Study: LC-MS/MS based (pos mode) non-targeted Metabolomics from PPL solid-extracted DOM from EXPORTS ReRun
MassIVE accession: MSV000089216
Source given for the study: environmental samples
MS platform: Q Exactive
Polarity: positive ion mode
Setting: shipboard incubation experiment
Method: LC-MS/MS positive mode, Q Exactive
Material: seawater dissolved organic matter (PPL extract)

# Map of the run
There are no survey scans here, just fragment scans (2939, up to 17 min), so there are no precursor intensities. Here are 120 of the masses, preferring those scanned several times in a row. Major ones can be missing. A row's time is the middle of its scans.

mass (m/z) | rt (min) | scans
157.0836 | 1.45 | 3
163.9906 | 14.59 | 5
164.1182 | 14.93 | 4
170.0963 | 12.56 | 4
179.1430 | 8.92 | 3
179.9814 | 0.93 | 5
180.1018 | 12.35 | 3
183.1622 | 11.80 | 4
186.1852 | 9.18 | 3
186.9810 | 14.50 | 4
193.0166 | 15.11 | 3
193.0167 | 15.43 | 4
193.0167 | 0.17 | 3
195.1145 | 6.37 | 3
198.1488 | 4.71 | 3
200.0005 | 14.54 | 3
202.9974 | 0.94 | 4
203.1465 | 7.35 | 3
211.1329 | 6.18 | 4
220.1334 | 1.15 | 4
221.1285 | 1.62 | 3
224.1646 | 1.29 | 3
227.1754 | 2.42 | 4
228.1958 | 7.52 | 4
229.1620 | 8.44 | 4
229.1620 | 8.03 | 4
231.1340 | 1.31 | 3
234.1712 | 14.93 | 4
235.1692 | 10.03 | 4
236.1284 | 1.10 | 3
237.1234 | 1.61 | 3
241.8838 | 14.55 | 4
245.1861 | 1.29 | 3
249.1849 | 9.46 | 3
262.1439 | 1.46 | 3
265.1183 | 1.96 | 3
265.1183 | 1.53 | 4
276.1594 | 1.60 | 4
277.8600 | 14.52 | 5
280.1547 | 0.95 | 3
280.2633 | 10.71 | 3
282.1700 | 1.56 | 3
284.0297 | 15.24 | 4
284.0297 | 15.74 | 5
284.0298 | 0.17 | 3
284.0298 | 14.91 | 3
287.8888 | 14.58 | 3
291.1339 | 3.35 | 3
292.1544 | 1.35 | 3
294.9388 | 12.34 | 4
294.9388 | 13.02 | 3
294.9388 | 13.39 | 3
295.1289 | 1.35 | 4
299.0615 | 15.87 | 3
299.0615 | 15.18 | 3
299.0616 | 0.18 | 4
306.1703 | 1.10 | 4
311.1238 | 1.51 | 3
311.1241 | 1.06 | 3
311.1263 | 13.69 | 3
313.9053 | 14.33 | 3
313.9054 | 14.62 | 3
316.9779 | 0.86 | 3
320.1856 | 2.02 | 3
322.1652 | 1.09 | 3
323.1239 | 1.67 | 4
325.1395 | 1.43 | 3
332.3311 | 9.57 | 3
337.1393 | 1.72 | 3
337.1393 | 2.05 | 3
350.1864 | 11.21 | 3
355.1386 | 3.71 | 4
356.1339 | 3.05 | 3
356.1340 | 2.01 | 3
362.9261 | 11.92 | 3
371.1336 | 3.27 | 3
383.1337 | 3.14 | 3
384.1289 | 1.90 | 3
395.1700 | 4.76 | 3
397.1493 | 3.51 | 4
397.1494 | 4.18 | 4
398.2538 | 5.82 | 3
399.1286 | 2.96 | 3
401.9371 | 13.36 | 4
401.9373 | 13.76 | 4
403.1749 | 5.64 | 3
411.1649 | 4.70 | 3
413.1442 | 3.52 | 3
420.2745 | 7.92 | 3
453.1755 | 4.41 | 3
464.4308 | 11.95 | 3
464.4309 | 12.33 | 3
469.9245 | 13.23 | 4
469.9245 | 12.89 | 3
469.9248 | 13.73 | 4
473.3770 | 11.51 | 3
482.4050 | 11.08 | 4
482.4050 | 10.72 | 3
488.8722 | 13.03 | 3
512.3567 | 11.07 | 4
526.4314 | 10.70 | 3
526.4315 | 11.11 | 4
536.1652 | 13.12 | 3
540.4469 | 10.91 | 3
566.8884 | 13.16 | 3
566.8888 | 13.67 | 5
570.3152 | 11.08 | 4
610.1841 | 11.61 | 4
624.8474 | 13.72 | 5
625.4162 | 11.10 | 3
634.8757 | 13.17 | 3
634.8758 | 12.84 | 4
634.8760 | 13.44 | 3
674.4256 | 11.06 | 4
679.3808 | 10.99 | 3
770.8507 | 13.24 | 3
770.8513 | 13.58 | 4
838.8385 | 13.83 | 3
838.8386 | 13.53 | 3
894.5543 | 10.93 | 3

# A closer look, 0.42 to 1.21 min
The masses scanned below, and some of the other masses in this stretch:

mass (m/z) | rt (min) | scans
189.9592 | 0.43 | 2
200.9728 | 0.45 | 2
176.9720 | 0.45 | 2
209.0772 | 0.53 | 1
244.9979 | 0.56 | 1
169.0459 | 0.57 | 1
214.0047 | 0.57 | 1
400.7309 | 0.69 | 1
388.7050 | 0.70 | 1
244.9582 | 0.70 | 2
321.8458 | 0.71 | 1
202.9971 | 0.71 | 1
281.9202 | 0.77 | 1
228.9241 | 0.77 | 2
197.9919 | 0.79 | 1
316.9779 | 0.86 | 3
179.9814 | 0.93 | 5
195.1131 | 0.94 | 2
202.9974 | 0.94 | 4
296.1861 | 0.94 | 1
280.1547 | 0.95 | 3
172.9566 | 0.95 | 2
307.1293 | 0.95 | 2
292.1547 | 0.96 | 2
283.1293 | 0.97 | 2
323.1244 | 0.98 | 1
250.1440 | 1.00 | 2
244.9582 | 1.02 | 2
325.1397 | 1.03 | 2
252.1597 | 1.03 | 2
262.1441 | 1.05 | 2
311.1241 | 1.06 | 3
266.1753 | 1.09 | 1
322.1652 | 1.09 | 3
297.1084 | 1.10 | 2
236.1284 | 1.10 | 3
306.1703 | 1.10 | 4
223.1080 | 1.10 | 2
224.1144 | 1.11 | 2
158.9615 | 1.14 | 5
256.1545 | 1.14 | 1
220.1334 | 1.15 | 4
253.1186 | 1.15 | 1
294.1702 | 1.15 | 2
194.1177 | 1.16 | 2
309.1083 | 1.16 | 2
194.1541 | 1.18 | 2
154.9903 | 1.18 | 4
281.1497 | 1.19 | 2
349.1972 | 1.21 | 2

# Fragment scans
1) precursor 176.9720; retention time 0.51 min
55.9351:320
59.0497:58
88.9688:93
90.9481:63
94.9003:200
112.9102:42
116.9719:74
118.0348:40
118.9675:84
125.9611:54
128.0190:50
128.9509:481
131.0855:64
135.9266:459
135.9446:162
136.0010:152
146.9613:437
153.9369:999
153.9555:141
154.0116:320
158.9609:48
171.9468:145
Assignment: Reads as inorganic or metal-containing ion. (p = 0.80)

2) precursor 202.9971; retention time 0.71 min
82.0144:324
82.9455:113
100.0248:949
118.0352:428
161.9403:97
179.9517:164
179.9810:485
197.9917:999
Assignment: Probably not a sample metabolite as such: magnesium adduct ion, MgC4H7N2O4S+. (p = 0.50)

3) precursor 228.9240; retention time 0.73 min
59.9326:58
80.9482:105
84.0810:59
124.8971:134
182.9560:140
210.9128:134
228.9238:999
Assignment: Reads as inorganic or metal-containing ion. (p = 0.80)

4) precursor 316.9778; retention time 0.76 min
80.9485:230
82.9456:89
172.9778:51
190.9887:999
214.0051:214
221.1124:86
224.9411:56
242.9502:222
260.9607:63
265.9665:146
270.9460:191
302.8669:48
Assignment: Reads as inorganic or metal-containing ion. (p = 0.80)

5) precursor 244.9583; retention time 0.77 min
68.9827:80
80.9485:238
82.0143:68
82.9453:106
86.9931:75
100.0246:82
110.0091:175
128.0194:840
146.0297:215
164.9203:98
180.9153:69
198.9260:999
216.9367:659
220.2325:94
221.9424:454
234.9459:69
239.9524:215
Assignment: Reads as inorganic or metal-containing ion. (p = 0.80)

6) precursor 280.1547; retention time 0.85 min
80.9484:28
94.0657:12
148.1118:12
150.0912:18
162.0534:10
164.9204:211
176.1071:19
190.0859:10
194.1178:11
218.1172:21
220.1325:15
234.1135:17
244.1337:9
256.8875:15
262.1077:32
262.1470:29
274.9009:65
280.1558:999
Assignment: Best ion formula, uncertain: C15H22NO4+. A better scan would help confirm this.

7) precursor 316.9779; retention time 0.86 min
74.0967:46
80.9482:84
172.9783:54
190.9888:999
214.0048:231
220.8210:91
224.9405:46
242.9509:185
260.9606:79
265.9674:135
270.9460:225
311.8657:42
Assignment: Reads as inorganic or metal-containing ion. (p = 0.80)

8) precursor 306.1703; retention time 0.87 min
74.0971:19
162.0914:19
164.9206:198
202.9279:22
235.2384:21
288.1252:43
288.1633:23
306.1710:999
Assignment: Best ion formula, uncertain: C17H24NO4+. A better scan would help confirm this.

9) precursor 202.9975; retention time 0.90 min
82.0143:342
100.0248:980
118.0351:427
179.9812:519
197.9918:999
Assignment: Probably not a sample metabolite as such: magnesium adduct ion, MgC4H7N2O4S+. (p = 0.50)

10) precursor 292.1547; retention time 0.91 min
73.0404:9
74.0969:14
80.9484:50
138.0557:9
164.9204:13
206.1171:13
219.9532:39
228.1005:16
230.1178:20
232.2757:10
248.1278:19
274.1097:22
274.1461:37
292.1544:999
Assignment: Composition C16H22NO4+; not identified further. A better scan would help confirm this.

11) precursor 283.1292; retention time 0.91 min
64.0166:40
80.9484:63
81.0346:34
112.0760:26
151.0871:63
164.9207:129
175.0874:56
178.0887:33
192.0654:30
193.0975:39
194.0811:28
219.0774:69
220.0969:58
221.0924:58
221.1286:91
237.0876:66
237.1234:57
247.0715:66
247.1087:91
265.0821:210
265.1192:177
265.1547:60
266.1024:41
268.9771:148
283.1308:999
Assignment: Best ion formula, uncertain: C13H19N2O5+. A better scan would help confirm this. (p = 0.70).
Peak assignments:
m/z 283.1308 C13H19N2O5+ precursor
m/z 266.1024 C13H16NO5+ (NH3 lost)
m/z 265.1192 C13H17N2O4+ (H2O lost)
m/z 247.1087 C13H15N2O3+ (2 H2O lost)
m/z 237.1234 C12H17N2O3+ (CH2O2 lost)
m/z 237.0876 C11H13N2O4+ (C2H6O lost)
m/z 221.1286 C12H17N2O2+ (CH2O3 lost)
m/z 221.0924 C11H13N2O3+ (C2H6O2 lost)
m/z 220.0969 C12H14NO3+ (CH5NO2 lost)
m/z 219.0774 C11H11N2O3+
m/z 194.0811 C10H12NO3+ (C3H7NO2 lost)
m/z 193.0975 C10H13N2O2+ (C3H6O3 lost)
m/z 192.0654 C10H10NO3+ (C3H9NO2 lost)
m/z 175.0874 C10H11N2O+
m/z 151.0871 C8H11N2O+
m/z 112.0760 C6H10NO+
m/z 81.0346 C5H5O+

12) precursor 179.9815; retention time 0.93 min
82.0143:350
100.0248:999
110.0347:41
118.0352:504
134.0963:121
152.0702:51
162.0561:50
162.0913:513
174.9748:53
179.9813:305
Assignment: Neutral losses: SO3 to 100.0248.

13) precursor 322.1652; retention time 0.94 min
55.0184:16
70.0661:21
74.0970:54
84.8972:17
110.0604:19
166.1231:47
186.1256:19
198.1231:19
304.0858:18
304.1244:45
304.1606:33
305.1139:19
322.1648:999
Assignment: Best ion formula, uncertain: C17H24NO5+. A better scan would help confirm this. (p = 0.71).
Peak assignments:
m/z 322.1648 C17H24NO5+ precursor
m/z 166.1231 C10H16NO+
m/z 110.0604 C6H8NO+
m/z 74.0970 C4H12N+
m/z 70.0661 C4H8N+
m/z 55.0184 C3H3O+

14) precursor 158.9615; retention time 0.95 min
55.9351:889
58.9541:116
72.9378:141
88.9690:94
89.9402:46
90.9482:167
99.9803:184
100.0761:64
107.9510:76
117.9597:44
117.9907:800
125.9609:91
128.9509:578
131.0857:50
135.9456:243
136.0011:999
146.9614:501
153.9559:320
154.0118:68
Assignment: Reads as salt cluster ion. (p = 0.80)

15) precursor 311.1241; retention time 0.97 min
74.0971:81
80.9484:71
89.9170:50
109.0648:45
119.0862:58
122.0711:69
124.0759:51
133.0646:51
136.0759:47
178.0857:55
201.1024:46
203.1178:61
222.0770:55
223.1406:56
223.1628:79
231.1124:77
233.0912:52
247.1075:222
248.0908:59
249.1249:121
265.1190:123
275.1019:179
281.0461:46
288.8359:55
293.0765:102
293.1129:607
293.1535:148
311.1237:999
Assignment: Ion C14H19N2O6+, likely [M+H]+ of C14H18N2O6; structure open. (p = 0.89). Likely class: Carboxylic acids and derivatives.
Peak assignments:
m/z 311.1237 C14H19N2O6+ precursor
m/z 293.1129 C14H17N2O5+ (H2O lost)
m/z 265.1190 C13H17N2O4+ (CH2O2 lost)
m/z 249.1249 C13H17N2O3+ (CH2O3 lost)
m/z 247.1075 C13H15N2O3+ (CH2O2 + H2O lost)
m/z 231.1124 C13H15N2O2+ (CH4O4 lost)
m/z 222.0770 C11H12NO4+ (C3H7NO2 lost)
m/z 203.1178 C12H15N2O+
m/z 201.1024 C12H13N2O+
m/z 178.0857 C10H12NO2+
m/z 136.0759 C8H10NO+
m/z 133.0646 C9H9O+
m/z 124.0759 C7H10NO+
m/z 119.0862 C9H11+
m/z 109.0648 C7H9O+
m/z 74.0971 C4H12N+

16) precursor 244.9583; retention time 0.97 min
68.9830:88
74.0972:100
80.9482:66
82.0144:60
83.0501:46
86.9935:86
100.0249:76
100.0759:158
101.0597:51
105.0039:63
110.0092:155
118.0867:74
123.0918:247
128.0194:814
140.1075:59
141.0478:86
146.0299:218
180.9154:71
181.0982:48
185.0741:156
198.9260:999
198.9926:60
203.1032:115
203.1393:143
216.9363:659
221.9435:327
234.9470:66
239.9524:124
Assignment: No annotation.

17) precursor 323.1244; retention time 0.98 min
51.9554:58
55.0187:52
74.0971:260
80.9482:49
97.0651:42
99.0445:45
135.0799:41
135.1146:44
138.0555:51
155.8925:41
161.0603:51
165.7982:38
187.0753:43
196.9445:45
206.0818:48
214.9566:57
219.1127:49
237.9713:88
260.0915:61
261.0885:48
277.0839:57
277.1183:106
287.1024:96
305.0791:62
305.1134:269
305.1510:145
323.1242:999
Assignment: Composition C15H19N2O6+; not identified further. A better scan would help confirm this. (p = 0.91).
Peak assignments:
m/z 323.1242 C15H19N2O6+ precursor
m/z 305.1134 C15H17N2O5+ (H2O lost)
m/z 287.1024 C15H15N2O4+ (2 H2O lost)
m/z 277.1183 C14H17N2O4+ (CH2O2 lost)
m/z 261.0885 C13H13N2O4+ (C2H6O2 lost)
m/z 260.0915 C14H14NO4+ (CH5NO2 lost)
m/z 219.1127 C12H15N2O2+
m/z 206.0818 C11H12NO3+
m/z 187.0753 C12H11O2+
m/z 161.0603 C10H9O2+
m/z 138.0555 C7H8NO2+
m/z 135.0799 C9H11O+
m/z 99.0445 C5H7O2+
m/z 97.0651 C6H9O+
m/z 74.0971 C4H12N+
m/z 55.0187 C3H3O+

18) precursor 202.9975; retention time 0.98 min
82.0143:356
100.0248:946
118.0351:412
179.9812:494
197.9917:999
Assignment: Probably not a sample metabolite as such: magnesium adduct ion, MgC4H7N2O4S+. (p = 0.50)

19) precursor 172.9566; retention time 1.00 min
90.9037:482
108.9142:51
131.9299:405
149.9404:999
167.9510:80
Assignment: Reads as inorganic or metal-containing ion. (p = 0.80)

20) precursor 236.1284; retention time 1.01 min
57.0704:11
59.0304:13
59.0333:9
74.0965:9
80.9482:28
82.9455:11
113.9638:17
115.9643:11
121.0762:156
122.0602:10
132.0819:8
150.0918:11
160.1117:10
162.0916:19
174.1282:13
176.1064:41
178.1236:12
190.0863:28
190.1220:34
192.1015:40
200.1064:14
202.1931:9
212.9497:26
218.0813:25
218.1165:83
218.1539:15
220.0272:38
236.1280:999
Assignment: Composition C13H18NO3+; not identified further. A better scan would help confirm this.

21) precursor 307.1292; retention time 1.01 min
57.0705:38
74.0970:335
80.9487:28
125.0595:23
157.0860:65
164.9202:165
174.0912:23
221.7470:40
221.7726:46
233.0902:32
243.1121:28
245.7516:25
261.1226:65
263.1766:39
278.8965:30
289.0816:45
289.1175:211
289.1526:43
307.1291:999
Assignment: Best ion formula, uncertain: C15H19N2O5+. A better scan would help confirm this.

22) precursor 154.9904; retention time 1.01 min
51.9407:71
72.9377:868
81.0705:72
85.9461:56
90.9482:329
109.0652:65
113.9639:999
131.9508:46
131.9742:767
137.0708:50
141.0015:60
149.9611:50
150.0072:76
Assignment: Reads as inorganic or metal-containing ion. (p = 0.80)

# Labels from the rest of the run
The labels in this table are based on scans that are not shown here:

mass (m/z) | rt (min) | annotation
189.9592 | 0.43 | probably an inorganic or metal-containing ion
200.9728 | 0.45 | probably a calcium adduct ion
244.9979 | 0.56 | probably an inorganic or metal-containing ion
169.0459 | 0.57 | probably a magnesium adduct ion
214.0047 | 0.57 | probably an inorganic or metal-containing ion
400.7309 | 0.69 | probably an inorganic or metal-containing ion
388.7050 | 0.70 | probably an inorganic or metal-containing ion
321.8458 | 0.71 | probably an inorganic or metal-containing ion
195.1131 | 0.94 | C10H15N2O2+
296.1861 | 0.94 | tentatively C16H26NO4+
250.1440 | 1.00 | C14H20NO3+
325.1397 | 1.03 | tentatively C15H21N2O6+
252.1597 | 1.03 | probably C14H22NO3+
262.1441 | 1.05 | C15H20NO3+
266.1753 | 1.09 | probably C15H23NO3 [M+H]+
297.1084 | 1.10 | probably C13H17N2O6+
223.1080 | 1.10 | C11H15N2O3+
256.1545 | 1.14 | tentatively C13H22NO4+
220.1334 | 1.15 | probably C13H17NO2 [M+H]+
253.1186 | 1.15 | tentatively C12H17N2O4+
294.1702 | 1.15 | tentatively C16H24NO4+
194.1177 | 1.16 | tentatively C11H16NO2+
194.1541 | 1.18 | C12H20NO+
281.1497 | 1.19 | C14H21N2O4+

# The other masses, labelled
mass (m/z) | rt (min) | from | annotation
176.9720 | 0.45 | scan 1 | probably an inorganic or metal-containing ion
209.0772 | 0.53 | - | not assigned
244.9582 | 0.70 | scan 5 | probably an inorganic or metal-containing ion
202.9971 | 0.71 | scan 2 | probably a magnesium adduct ion
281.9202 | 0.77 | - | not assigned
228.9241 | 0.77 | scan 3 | probably an inorganic or metal-containing ion
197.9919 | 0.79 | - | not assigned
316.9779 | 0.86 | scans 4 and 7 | probably an inorganic or metal-containing ion
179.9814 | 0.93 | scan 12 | not assigned
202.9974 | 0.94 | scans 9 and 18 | probably a magnesium adduct ion
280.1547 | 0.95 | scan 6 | tentatively C15H22NO4+
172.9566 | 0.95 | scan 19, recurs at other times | probably an inorganic or metal-containing ion (perhaps background, or a peak's tail)
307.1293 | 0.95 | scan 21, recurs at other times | tentatively C15H19N2O5+ (perhaps background, or a peak's tail)
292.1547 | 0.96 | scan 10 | probably C16H22NO4+
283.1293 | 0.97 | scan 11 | tentatively C13H19N2O5+
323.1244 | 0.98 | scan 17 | probably C15H19N2O6+
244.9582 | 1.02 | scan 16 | not assigned
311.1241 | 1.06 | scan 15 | probably C14H18N2O6 [M+H]+
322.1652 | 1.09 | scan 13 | tentatively C17H24NO5+
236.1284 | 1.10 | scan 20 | probably C13H18NO3+
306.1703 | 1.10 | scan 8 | tentatively C17H24NO4+
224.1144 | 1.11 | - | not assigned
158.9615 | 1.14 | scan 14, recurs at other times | probably a salt cluster ion (perhaps background, or a peak's tail)
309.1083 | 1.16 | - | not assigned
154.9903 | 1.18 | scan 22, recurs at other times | probably an inorganic or metal-containing ion (perhaps background, or a peak's tail)
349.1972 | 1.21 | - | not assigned